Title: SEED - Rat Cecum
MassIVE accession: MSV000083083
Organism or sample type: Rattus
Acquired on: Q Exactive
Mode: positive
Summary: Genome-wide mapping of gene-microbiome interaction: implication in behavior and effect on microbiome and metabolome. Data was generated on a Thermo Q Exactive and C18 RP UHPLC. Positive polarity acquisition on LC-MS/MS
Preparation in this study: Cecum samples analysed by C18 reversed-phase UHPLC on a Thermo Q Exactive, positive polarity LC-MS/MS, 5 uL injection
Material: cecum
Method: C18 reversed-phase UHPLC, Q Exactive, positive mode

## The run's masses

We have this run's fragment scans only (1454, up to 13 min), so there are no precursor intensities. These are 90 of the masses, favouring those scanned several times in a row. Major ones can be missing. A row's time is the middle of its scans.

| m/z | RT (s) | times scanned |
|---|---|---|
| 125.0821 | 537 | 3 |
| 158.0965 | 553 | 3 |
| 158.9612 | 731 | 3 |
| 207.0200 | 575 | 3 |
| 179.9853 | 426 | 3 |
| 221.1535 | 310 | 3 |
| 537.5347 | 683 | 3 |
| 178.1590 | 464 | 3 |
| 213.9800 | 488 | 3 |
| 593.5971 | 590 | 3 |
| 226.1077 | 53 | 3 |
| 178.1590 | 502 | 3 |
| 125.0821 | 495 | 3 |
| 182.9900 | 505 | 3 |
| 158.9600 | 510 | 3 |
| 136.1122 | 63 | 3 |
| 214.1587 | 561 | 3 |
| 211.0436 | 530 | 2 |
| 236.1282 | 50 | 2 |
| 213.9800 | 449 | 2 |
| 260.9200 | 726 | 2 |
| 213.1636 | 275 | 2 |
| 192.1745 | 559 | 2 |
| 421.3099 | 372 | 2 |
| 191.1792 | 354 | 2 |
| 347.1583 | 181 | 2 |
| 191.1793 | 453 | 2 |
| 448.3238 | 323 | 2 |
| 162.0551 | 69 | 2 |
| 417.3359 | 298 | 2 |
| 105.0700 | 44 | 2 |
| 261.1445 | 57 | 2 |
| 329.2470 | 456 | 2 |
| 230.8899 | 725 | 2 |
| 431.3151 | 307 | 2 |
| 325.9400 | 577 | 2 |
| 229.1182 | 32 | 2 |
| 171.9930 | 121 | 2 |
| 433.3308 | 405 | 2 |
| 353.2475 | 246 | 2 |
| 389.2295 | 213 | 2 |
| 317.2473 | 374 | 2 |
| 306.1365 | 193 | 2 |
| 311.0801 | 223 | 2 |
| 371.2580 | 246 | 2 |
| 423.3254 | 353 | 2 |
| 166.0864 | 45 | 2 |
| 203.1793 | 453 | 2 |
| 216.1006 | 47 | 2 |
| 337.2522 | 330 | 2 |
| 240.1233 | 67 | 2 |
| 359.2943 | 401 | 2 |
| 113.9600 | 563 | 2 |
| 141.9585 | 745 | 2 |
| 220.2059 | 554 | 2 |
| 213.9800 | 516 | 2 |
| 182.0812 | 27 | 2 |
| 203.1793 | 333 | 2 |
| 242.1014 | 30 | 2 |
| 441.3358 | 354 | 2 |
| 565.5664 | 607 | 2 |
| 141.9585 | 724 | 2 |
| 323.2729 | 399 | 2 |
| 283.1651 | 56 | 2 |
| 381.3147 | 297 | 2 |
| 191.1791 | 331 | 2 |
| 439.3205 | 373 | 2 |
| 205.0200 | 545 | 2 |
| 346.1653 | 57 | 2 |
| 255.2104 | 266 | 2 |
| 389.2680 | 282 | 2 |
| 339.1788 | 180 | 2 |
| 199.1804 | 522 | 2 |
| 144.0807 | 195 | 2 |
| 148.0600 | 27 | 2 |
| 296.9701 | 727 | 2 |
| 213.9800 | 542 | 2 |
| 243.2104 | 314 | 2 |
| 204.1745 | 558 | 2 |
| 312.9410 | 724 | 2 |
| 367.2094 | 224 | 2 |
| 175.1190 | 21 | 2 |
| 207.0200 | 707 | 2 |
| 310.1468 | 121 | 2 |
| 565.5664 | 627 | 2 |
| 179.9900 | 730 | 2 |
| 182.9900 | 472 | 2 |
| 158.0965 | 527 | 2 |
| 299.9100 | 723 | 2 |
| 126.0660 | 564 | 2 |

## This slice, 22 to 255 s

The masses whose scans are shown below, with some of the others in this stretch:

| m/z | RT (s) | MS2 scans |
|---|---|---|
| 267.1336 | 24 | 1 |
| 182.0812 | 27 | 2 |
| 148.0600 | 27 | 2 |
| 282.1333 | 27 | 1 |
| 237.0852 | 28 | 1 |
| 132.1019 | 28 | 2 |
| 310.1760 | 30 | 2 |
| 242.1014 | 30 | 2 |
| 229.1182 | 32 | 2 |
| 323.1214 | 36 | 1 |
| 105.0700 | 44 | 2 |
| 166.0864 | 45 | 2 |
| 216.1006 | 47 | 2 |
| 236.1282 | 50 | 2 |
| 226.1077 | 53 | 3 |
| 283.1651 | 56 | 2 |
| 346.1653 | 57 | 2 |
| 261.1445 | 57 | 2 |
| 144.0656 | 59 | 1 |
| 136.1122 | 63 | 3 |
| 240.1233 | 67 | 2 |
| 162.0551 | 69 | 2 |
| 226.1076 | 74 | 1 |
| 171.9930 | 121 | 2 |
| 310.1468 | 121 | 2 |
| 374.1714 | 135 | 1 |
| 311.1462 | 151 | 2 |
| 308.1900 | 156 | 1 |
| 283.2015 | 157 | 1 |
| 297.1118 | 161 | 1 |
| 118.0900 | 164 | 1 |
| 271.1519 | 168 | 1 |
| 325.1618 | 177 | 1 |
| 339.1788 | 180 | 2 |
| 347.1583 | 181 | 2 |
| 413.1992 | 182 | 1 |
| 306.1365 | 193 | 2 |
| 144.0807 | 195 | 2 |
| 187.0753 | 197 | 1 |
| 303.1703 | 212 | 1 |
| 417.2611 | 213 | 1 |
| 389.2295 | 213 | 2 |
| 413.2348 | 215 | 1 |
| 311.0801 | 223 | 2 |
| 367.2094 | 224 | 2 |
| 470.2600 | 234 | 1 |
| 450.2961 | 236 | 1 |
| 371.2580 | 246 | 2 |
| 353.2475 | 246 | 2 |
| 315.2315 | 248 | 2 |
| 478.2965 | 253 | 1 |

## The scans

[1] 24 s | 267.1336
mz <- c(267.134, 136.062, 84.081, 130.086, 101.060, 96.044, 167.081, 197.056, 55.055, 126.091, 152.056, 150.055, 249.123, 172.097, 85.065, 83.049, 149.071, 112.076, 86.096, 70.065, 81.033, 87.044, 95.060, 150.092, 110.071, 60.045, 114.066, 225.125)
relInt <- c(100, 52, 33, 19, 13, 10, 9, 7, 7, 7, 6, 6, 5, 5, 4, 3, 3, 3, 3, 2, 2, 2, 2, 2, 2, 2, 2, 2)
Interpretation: Ion formula C13H19N2O4+; adduct and structure open. This ion alone may not settle the call. (p = 0.97).
Peak assignments:
55.055 = C4H7+
70.065 = C4H8N+
83.049 = C5H7O+
84.081 = C5H10N+
85.065 = C5H9O+
86.096 = C5H12N+
96.044 = C5H6NO+
101.060 = C5H9O2+
112.076 = C6H10NO+
126.091 = C7H12NO+
130.086 = C6H12NO2+
149.071 = C8H9N2O+
150.055 = C8H8NO2+
167.081 = C8H11N2O2+
172.097 = C8H14NO3+ (loss of C5H5NO)
197.056 = C8H9N2O4+ (loss of C5H10)
249.123 = C13H17N2O3+ (loss of H2O)
267.134 = C13H19N2O4+ precursor

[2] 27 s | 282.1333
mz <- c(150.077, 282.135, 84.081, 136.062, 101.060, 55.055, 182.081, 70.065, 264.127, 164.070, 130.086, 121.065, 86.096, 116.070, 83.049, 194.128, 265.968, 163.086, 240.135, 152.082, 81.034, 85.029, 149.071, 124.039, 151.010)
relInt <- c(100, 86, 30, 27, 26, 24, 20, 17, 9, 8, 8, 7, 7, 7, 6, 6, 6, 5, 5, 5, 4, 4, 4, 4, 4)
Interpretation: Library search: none. No confident formula. Small ions: 150.077 C6H8N5+, 136.062 C5H6N5+, 130.086 C6H12NO2+, 121.065 C8H9O+, 116.070 C5H10NO2+, 101.060 C5H9O2+, 86.096 C5H12N+, 84.081 C5H10N+, 83.049 C5H7O+, 70.065 C4H8N+, 55.055 C4H7+. Commonly read as 136.062 (protonated adenine), 84.081 (lysine or pipecolate immonium), 70.065 (proline immonium), though other structures fit.

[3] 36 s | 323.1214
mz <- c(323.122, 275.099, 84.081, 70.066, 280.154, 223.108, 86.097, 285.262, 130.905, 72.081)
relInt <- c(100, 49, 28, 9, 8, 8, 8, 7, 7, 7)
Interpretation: Tentative composition C13H20N2NaO6+. This ion alone may not settle the call.

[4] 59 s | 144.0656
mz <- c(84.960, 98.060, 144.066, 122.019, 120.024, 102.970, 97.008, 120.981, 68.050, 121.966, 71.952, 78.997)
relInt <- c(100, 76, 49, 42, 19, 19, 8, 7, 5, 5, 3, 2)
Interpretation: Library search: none. No confident formula. Mass differences fit CH2O2 to 98.060. Small ions: 98.060 C5H8NO+, 68.050 C4H6N+.

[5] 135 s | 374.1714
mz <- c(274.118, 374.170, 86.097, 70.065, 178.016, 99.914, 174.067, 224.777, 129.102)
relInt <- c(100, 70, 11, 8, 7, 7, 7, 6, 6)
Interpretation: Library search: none. Ranked ion formulas (unconfirmed): C19H24N3O5+ 0.27. Small ions: 129.102 C6H13N2O+, 86.097 C5H12N+, 70.065 C4H8N+.

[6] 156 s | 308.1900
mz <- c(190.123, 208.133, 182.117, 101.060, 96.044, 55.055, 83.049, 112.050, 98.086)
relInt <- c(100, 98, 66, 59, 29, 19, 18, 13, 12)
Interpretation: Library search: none. No confident formula. Small ions: 101.060 C5H9O2+, 96.044 C5H6NO+, 83.049 C5H7O+, 55.055 C4H7+.

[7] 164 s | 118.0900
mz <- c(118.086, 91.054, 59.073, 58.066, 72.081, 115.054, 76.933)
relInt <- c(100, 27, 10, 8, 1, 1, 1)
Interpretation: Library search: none. No confident formula.

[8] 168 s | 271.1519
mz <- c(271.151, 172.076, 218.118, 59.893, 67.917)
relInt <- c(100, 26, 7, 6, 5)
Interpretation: Tentative composition C17H20NO2+. The selected precursor is its M+1 isotope peak. (p = 0.76)

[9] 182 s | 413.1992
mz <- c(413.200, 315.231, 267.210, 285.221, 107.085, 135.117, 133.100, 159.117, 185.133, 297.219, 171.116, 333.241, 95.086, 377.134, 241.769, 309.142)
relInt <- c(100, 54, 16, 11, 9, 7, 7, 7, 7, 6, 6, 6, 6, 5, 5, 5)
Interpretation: Tentative composition C21H33O6S+. (p = 0.55).
Peak assignments:
95.086 = C7H11+
107.085 = C8H11+
133.100 = C10H13+
135.117 = C10H15+
159.117 = C12H15+
171.116 = C13H15+
185.133 = C14H17+
267.210 = C20H27+
285.221 = C20H29O+
315.231 = C21H31O2+ (loss of H2O4S)
333.241 = C21H33O3+ (loss of SO3)
413.200 = C21H33O6S+ precursor

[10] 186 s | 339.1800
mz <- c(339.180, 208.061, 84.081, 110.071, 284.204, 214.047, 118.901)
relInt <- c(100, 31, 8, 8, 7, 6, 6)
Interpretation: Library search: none. No confident formula. Small ions: 110.071 C5H8N3+, 84.081 C5H10N+. Commonly read as 110.071 (histidine immonium), 84.081 (lysine or pipecolate immonium), though other structures fit.

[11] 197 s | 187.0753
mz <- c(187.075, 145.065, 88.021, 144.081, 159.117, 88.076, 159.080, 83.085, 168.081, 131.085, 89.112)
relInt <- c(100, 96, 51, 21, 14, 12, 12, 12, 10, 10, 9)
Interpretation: Ion formula C12H11O2+; adduct and structure open.

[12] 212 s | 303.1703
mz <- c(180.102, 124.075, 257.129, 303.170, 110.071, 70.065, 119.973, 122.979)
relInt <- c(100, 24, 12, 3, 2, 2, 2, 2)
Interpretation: Ion formula C17H23N2O3+; adduct and structure open. This scan alone may not settle the call. (p = 0.93).
Peak assignments:
124.075 = C7H10NO+
180.102 = C10H14NO2+
257.129 = C15H17N2O2+ (loss of C2H6O)
303.170 = C17H23N2O3+ precursor

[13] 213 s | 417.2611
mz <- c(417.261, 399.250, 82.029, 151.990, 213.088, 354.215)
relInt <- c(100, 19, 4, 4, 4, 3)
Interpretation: Tentative composition C23H38NaO5+. (p = 0.68).
Peak assignments:
213.088 = C12H14NaO2+
399.250 = C23H36NaO4+ (loss of H2O)
417.261 = C23H38NaO5+ precursor
Candidates for C23H38O5 [M+Na]+, with the chance of each:
CCCC(C)(C)CCC(O)C=CC1C(O)CC(=O)C1CC=CCCCC(=O)O: 15%
Butaprost (free acid), CCCC1(C(O)CC=CC2C(O)CC(=O)C2CCCCCCC(=O)O)CCC1: 4%
other: 81%

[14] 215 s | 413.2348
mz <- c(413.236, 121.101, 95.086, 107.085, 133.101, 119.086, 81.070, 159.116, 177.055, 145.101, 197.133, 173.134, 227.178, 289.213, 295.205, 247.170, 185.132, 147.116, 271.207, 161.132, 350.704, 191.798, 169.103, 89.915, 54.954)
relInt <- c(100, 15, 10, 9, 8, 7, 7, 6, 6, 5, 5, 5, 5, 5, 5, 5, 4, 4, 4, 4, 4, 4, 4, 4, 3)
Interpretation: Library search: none. No confident formula. Small ions: 161.132 C12H17+, 147.116 C11H15+, 145.101 C11H13+, 133.101 C10H13+, 121.101 C9H13+, 119.086 C9H11+, 107.085 C8H11+, 95.086 C7H11+, 81.070 C6H9+.

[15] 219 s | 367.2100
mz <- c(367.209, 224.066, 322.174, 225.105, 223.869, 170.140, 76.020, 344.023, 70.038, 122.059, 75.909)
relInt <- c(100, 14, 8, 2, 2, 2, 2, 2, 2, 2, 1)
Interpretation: Tentative composition C18H32NaO6+. This scan alone may not settle the call. (p = 0.73)

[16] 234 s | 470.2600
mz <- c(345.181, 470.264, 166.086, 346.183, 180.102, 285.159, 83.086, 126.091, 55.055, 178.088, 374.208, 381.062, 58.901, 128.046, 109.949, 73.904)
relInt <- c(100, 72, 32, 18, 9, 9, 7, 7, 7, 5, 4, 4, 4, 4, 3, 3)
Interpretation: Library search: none. No confident formula. Small ions: 126.091 C7H12NO+, 83.086 C6H11+, 55.055 C4H7+.

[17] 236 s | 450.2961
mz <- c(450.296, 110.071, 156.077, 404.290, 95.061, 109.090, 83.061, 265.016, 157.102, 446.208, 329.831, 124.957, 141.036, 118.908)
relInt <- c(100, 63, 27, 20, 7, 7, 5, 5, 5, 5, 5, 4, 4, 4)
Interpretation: Likely formula C24H39N3O5 ([M+H]+, ion C24H40N3O5+). (p = 0.74). Likely class: Carboxylic acids and derivatives.
Peak assignments:
83.061 = C4H7N2+
95.061 = C5H7N2+
110.071 = C5H8N3+
156.077 = C6H10N3O2+
157.102 = C12H13+
404.290 = C23H38N3O3+ (loss of CH2O2)
450.296 = C24H40N3O5+ precursor

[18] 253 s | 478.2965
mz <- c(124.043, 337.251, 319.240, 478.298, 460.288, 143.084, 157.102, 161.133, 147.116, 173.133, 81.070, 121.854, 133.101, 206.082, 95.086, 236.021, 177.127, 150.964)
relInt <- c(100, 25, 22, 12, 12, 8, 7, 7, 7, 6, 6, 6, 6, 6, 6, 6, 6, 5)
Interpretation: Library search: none. No confident formula. Mass differences fit H2O to 460.288. Small ions: 173.133 C13H17+, 161.133 C12H17+, 133.101 C10H13+, 95.086 C7H11+, 81.070 C6H9+.

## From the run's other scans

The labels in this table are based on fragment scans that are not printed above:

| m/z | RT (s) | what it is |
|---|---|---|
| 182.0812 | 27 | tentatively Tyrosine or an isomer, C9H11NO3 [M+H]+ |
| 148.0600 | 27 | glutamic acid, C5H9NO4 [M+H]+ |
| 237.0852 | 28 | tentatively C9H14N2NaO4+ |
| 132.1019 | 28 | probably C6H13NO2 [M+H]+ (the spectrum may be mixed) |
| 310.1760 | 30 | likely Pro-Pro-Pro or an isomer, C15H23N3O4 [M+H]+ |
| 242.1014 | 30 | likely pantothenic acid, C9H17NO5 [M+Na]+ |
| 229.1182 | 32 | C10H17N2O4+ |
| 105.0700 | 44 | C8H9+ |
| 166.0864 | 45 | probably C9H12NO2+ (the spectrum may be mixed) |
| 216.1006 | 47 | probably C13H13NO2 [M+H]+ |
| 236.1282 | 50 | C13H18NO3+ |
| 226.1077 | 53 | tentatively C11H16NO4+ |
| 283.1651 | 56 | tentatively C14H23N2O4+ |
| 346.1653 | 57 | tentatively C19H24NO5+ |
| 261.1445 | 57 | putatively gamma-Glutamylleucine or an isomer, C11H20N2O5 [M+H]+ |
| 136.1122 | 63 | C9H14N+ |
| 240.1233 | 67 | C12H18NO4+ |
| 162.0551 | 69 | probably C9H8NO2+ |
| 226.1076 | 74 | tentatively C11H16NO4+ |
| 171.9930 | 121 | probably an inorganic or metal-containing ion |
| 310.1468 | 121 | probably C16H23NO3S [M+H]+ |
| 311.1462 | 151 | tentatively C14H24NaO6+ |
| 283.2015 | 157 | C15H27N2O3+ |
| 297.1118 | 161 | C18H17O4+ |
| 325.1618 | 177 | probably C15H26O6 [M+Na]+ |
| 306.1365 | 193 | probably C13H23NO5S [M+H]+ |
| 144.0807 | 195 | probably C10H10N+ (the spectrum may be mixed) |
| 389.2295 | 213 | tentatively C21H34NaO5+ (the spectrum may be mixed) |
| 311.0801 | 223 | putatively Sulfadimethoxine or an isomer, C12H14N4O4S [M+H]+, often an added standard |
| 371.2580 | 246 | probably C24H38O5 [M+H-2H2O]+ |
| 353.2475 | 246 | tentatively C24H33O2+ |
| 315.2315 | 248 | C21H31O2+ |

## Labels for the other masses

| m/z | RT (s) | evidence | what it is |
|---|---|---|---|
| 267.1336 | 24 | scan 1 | probably C13H19N2O4+ |
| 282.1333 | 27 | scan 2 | unlabelled |
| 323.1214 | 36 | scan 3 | tentatively C13H20N2NaO6+ |
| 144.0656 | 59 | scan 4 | unlabelled |
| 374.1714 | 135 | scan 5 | unlabelled |
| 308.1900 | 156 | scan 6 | unlabelled |
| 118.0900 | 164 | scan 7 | unlabelled |
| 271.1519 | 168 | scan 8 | perhaps an isotope peak of C17H20NO2+ |
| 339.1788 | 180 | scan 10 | unlabelled |
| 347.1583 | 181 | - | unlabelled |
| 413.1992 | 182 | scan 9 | tentatively C21H33O6S+ |
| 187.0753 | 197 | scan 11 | probably C12H11O2+ |
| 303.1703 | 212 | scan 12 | probably C17H23N2O3+ |
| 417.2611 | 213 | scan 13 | tentatively C23H38NaO5+ |
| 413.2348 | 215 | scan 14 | unlabelled |
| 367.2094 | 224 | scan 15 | tentatively C18H32NaO6+ |
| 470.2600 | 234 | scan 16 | unlabelled |
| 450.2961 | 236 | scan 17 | probably C24H39N3O5 [M+H]+ |
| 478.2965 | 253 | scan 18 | unlabelled |